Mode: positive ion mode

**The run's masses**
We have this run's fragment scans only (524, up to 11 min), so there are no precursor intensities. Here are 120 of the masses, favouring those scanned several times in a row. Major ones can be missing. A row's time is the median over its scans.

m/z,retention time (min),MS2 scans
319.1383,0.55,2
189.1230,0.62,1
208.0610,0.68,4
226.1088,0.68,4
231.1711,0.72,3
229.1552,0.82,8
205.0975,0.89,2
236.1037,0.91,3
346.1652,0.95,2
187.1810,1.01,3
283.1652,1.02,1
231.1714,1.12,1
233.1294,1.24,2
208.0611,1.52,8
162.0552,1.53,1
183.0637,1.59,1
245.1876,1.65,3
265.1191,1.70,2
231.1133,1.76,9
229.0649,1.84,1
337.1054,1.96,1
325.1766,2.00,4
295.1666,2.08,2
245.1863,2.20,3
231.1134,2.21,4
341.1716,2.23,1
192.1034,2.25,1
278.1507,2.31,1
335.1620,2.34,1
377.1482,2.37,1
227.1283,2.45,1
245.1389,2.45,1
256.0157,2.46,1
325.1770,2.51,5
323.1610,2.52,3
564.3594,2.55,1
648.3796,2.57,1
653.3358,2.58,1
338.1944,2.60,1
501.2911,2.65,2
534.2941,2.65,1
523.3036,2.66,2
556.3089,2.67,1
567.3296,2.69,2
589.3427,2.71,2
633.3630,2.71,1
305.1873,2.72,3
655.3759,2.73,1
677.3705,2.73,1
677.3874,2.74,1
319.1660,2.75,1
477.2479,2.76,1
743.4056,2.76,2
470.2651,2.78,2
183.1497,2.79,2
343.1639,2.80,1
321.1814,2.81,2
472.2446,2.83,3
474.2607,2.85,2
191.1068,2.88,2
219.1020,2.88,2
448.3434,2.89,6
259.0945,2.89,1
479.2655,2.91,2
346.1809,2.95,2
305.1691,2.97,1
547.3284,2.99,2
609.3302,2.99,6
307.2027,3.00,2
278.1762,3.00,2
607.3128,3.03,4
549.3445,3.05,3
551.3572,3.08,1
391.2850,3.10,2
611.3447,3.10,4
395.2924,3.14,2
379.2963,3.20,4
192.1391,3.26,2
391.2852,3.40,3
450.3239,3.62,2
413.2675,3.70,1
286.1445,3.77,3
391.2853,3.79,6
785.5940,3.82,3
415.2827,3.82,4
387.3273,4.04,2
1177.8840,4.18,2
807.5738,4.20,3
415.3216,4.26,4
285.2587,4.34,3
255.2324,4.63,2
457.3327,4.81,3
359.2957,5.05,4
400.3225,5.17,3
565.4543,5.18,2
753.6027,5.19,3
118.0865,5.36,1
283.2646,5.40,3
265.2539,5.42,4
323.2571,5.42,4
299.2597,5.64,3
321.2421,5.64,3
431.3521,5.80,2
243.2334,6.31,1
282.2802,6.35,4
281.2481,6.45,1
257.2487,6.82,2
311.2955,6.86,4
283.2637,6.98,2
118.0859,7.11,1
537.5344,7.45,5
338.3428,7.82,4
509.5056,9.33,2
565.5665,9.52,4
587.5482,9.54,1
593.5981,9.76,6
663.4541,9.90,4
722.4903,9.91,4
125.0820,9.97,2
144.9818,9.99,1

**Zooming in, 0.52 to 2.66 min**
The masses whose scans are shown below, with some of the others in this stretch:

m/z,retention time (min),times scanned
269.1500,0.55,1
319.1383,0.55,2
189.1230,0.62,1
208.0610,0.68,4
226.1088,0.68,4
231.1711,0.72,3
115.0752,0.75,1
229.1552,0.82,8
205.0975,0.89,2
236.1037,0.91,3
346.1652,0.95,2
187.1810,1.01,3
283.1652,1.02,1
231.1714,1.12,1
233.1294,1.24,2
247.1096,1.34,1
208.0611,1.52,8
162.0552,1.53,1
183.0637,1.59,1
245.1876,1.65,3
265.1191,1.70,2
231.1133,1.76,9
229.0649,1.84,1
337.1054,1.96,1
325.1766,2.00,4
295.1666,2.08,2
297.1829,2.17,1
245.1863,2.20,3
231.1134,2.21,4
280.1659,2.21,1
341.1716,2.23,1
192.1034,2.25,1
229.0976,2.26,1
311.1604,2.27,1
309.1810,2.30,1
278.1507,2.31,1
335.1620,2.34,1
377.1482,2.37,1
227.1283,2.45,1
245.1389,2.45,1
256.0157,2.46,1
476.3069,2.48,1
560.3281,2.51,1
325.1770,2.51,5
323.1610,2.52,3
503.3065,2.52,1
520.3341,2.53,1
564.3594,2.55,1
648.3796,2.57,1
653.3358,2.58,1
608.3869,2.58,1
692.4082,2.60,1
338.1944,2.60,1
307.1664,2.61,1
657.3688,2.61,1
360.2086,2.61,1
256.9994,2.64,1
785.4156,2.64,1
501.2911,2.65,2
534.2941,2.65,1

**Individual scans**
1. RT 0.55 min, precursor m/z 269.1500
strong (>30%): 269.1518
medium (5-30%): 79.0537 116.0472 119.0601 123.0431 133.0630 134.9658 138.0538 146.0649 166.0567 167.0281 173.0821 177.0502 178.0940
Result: Low-mass fragments fit 119.0601 C7H7N2+, 79.0537 C6H7+.

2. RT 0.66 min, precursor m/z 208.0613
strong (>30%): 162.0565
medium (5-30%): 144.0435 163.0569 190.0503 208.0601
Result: Composition C10H10NO4+; not identified further. A better scan would help confirm this.

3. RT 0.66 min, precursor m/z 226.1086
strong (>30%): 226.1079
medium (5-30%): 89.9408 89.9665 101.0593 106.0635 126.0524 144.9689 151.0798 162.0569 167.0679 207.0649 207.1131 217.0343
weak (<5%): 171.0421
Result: Ion formula probably C11H16NO4+. A better scan would help confirm this.

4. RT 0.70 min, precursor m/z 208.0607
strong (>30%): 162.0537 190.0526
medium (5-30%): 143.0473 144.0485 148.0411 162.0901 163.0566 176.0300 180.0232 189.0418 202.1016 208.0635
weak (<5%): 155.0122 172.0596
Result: C10H10NO4+; most likely C10H9NO4 as [M+H]+. No structure assigned. A better scan would help confirm this.
Assigned peaks:
- 162.0537: C9H8NO2+ loss of CH2O2

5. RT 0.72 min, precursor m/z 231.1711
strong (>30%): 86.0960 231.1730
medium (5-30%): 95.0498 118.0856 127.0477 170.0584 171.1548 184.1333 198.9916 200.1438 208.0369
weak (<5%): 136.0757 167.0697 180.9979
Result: C11H23N2O3+; most likely C11H22N2O3 as [M+H]+. No structure assigned. Likely class: Carboxylic acids and derivatives.
Assigned peaks:
- 86.0960: C5H12N+
- 95.0498: C6H7O+
- 118.0856: C5H12NO2+
- 136.0757: C8H10NO+
- 184.1333: C10H18NO2+ loss of CH5NO
Chance of each structure for C11H22N2O3 [M+H]+:
- Leucylvaline, CC(C)CC(N)C(=O)NC(C(=O)O)C(C)C (0.13)
- other (0.87)

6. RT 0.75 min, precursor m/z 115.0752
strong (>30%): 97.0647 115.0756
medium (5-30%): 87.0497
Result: C6H11O2+; most likely C6H10O2 as [M+H]+. No structure assigned. A better scan would help confirm this.
Assigned peaks:
- 97.0647: C6H9O+ loss of H2O
- 115.0756: C6H11O2+ precursor

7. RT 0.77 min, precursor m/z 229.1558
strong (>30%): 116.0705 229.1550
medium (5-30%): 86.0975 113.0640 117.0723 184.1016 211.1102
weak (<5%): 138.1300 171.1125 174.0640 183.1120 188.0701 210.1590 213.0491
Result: C11H21N2O3+; most likely C11H20N2O3 as [M+H]+. No structure assigned. Likely class: Carboxylic acids and derivatives.
Assigned peaks:
- 116.0705: C5H10NO2+
- 171.1125: C8H15N2O2+ loss of C3H6O
- 183.1120: C9H15N2O2+ loss of C2H6O
- 229.1550: C11H21N2O3+ precursor

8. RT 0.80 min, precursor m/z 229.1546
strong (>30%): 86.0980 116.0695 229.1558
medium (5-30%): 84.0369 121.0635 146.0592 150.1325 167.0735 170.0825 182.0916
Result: Composition C11H21N2O3+; not identified further. A better scan would help confirm this.

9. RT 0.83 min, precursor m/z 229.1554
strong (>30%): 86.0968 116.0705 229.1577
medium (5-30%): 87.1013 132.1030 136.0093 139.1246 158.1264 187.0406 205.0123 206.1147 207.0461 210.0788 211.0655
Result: Low-mass fragments fit 116.0705 C5H10NO2+, 86.0968 C5H12N+. Formula candidates: C11H21N2O3+ 0.10.

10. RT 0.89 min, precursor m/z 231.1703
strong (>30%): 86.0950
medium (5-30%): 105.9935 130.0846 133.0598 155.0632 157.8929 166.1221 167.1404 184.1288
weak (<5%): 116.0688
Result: Composition C11H23N2O3+; not identified further. A better scan would help confirm this.

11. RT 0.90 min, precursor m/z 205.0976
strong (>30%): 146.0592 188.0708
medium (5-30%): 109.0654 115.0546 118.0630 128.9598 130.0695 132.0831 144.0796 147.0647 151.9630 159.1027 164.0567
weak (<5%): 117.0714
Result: Likely Tryptophan, NC(Cc1c[nH]c2ccccc12)C(=O)O (C11H12N2O2, [M+H]+). Likely class: Indoles and derivatives.
Assigned peaks:
- 109.0654: C7H9O+ loss of C4H4N2O
- 115.0546: C9H7+ loss of C2H6N2O2
- 144.0796: C10H10N+ loss of CH3NO2
- 146.0592: C9H8NO+ loss of C2H5NO
- 188.0708: C11H10NO2+ loss of NH3
Chance of each structure for C11H12N2O2 [M+H]+:
- Tryptophan, NC(Cc1c[nH]c2ccccc12)C(=O)O (0.81)
- other (0.19)

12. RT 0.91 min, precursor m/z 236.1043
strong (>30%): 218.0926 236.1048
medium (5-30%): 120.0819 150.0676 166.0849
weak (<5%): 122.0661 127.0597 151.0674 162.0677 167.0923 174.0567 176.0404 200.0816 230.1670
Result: Precursor loses H2O to 218.0926. Formula candidates: C11H14N3O3+ 0.56. Top candidate: [M+H]+ of C11H13N3O3. If C11H14N3O3+: fragment formulas: 218.0926 C11H12N3O2+, 200.0816 C11H10N3O+.

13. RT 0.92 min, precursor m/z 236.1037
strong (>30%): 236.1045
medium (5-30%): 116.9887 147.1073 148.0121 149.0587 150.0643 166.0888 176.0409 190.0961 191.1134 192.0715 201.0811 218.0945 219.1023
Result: Ion formula probably C11H14N3O3+. A better scan would help confirm this.

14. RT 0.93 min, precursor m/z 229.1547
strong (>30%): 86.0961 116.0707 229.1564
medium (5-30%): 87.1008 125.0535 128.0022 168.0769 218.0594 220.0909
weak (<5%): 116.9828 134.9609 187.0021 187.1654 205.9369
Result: Low-mass fragments fit 116.0707 C5H10NO2+, 86.0961 C5H12N+. Formula candidates: C11H21N2O3+ 0.26.

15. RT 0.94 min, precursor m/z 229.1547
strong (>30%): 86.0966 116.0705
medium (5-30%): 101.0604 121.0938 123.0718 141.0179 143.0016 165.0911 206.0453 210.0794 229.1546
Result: C11H21N2O3+; most likely C11H20N2O3 as [M+H]+. No structure assigned.
Assigned peaks:
- 86.0966: C5H12N+
- 101.0604: C5H9O2+
- 116.0705: C5H10NO2+
- 165.0911: C10H13O2+
- 229.1546: C11H21N2O3+ precursor
Chance of each structure for C11H20N2O3 [M+H]+:
- H-Ile-Pro-OH, CCC(C)C(N)C(=O)N1CCCC1C(=O)O (0.22)
- Leucylproline, CC(C)CC(N)C(=O)N1CCCC1C(=O)O (0.11)
- other (0.67)

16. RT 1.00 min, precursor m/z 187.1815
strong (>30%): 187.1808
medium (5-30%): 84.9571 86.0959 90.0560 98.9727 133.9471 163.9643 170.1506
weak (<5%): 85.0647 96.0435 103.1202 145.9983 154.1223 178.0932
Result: C10H23N2O+; most likely C10H22N2O as [M+H]+. No structure assigned.

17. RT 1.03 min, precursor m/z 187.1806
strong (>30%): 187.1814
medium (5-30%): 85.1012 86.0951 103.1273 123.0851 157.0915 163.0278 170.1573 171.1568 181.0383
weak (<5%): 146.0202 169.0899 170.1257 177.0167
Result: C10H23N2O+; most likely C10H22N2O as [M+H]+. No structure assigned.

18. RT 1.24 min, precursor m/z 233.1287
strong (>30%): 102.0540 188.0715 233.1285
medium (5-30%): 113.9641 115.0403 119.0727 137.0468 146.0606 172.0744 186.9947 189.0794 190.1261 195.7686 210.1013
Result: Likely 2-(dimethylamino)-3-(1H-indol-3-yl)propanoic acid, CN(C)C(Cc1c[nH]c2ccccc12)C(=O)O (C13H16N2O2, [M+H]+).
Assigned peaks:
- 102.0540: C4H8NO2+ (*C(C(=O)O)N(C)C)
- 146.0606: C9H8NO+ loss of C4H9NO
- 172.0744: C11H10NO+ loss of C2H7NO
- 188.0715: C11H10NO2+ loss of C2H7N
- 189.0794: C11H11NO2+•
- 233.1285: C13H17N2O2+ precursor
Chance of each structure for C13H16N2O2 [M+H]+:
- 2-(dimethylamino)-3-(1H-indol-3-yl)propanoic acid, CN(C)C(Cc1c[nH]c2ccccc12)C(=O)O (0.74)
- other (0.26)

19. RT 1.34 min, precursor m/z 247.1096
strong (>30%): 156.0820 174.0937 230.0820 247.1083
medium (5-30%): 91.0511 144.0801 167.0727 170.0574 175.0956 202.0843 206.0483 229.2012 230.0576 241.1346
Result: Composition C13H15N2O3+; not identified further. A better scan would help confirm this.

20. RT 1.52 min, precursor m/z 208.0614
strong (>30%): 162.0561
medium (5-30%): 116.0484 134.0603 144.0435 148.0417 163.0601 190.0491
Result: Composition C10H10NO4+; not identified further. A better scan would help confirm this.

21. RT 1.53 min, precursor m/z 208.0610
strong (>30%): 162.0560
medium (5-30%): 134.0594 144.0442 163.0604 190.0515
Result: Composition C10H10NO4+; not identified further. A better scan would help confirm this.

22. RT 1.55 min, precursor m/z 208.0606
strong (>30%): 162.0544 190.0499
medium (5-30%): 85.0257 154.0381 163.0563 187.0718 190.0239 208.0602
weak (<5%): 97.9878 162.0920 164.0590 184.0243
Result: C10H10NO4+; most likely C10H9NO4 as [M+H]+. No structure assigned. A better scan would help confirm this.
Assigned peaks:
- 97.9878: C3NO3+
- 162.0544: C9H8NO2+ loss of CH2O2
- 190.0499: C10H8NO3+ loss of H2O
- 208.0602: C10H10NO4+ precursor

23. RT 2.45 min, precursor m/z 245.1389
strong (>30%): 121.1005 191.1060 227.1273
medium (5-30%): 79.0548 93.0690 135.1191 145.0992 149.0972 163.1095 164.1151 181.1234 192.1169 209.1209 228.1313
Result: Composition C12H21O5+; not identified further. This ion alone may not settle the call.
Assigned peaks:
- 79.0548: C6H7+
- 93.0690: C7H9+
- 121.1005: C9H13+
- 181.1234: C11H17O2+ loss of CH2O2 + H2O
- 191.1060: C12H15O2+ loss of 3 H2O
- 227.1273: C12H19O4+ loss of H2O

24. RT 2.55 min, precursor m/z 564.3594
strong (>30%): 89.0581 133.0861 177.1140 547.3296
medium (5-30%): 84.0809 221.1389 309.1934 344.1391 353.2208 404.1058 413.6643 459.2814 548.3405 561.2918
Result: Composition C24H54NO13+; not identified further.
Assigned peaks:
- 133.0861: C6H13O3+
- 177.1140: C11H15NO+•
- 221.1389: C10H21O5+
- 459.2814: C20H43O11+
- 547.3296: C24H51O13+ loss of NH3

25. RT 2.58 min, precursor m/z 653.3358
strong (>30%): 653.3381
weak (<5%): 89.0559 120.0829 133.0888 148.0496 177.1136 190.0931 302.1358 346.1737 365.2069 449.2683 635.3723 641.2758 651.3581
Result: Ion formula probably C28H54NaO15+. This ion alone may not settle the call.

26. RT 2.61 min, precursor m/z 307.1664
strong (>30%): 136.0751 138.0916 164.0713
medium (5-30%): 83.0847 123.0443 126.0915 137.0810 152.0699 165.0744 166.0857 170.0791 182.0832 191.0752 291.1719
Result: Composition C16H23N2O4+; not identified further.
Assigned peaks:
- 83.0847: C6H11+
- 123.0443: C7H7O2+
- 126.0915: C7H12NO+
- 136.0751: C8H10NO+
- 138.0916: C8H12NO+
- 152.0699: C8H10NO2+
- 164.0713: C9H10NO2+
- 166.0857: C9H12NO2+

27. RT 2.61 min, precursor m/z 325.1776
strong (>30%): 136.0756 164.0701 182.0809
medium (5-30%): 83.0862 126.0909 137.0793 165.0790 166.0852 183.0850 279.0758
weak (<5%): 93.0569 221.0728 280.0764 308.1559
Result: C16H25N2O5+; most likely C16H24N2O5 as [M+H]+. No structure assigned. A better scan would help confirm this.
Assigned peaks:
- 83.0862: C6H11+
- 126.0909: C7H12NO+
- 136.0756: C8H10NO+
- 164.0701: C9H10NO2+
- 165.0790: C9H11NO2+•
- 182.0809: C9H12NO3+

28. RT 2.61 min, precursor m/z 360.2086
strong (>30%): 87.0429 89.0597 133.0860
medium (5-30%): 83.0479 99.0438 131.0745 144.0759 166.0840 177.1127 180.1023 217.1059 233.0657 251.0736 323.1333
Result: Low-mass fragments fit 144.0759 C5H10N3O2+, 89.0597 C4H9O2+, 87.0429 C4H7O2+.

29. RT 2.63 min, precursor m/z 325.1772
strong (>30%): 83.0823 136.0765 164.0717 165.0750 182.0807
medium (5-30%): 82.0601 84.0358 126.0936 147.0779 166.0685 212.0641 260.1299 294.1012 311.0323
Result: Ion formula probably C16H25N2O5+.

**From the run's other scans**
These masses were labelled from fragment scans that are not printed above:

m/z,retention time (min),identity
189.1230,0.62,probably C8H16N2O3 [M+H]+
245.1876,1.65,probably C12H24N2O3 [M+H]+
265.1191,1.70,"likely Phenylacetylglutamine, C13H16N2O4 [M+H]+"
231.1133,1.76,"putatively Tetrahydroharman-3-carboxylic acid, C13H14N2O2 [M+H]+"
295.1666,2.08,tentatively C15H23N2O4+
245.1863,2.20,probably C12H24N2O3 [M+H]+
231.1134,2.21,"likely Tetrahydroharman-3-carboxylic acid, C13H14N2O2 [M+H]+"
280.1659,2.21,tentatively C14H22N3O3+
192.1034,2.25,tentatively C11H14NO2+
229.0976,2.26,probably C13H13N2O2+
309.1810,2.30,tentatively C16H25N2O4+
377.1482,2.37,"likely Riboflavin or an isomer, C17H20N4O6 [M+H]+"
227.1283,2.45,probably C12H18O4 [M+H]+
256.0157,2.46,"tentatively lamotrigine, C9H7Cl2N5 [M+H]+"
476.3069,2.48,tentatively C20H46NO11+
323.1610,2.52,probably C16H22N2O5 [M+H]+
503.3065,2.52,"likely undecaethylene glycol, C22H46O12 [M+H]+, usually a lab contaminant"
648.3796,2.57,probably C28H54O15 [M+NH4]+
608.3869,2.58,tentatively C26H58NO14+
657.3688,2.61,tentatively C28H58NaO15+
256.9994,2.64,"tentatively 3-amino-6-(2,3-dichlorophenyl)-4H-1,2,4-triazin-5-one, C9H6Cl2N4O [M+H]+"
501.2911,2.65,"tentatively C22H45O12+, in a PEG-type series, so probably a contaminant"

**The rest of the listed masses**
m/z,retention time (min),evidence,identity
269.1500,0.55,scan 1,unlabelled
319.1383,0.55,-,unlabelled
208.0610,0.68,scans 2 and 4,probably C10H9NO4 [M+H]+
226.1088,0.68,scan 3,tentatively C11H16NO4+
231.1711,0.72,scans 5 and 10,probably C11H22N2O3 [M+H]+
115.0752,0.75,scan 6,probably C6H10O2 [M+H]+
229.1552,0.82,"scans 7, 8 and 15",probably C11H20N2O3 [M+H]+
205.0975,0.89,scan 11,"likely Tryptophan, C11H12N2O2 [M+H]+"
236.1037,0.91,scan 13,tentatively C11H14N3O3+
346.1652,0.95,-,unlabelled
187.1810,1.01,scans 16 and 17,probably C10H22N2O [M+H]+
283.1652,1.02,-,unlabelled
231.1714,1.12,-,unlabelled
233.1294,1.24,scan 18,"likely 2-(dimethylamino)-3-(1H-indol-3-yl)propanoic acid, C13H16N2O2 [M+H]+"
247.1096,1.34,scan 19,probably C13H15N2O3+
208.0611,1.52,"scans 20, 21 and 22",probably C10H9NO4 [M+H]+
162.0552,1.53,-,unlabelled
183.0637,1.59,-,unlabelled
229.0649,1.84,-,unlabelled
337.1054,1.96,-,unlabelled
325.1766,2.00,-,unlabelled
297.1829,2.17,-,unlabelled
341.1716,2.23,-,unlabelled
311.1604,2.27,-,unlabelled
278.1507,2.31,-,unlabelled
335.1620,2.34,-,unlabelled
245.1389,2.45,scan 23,probably C12H21O5+
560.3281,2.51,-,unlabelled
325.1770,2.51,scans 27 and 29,probably C16H24N2O5 [M+H]+
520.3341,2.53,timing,"probably [M+NH4]+ of the molecule that gives 503.3065 (likely undecaethylene glycol), usually a lab contaminant"
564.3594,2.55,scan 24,C24H54NO13+
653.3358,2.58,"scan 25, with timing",probably [M+Na]+ of the molecule that gives 648.3796 (C28H54O15)
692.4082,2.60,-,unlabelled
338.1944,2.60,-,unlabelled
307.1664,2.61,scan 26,C16H23N2O4+
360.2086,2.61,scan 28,unlabelled
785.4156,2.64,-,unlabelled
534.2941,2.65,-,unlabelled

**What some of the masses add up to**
- At 2.52 min, 2 masses probably come from one molecule, likely undecaethylene glycol (C22H46O12), usually a lab contaminant: 503.3065 [M+H]+ and 520.3341 [M+NH4]+.
- At 2.57 min, 2 masses probably come from one molecule, C28H54O15: 648.3796 [M+NH4]+ and 653.3358 [M+Na]+.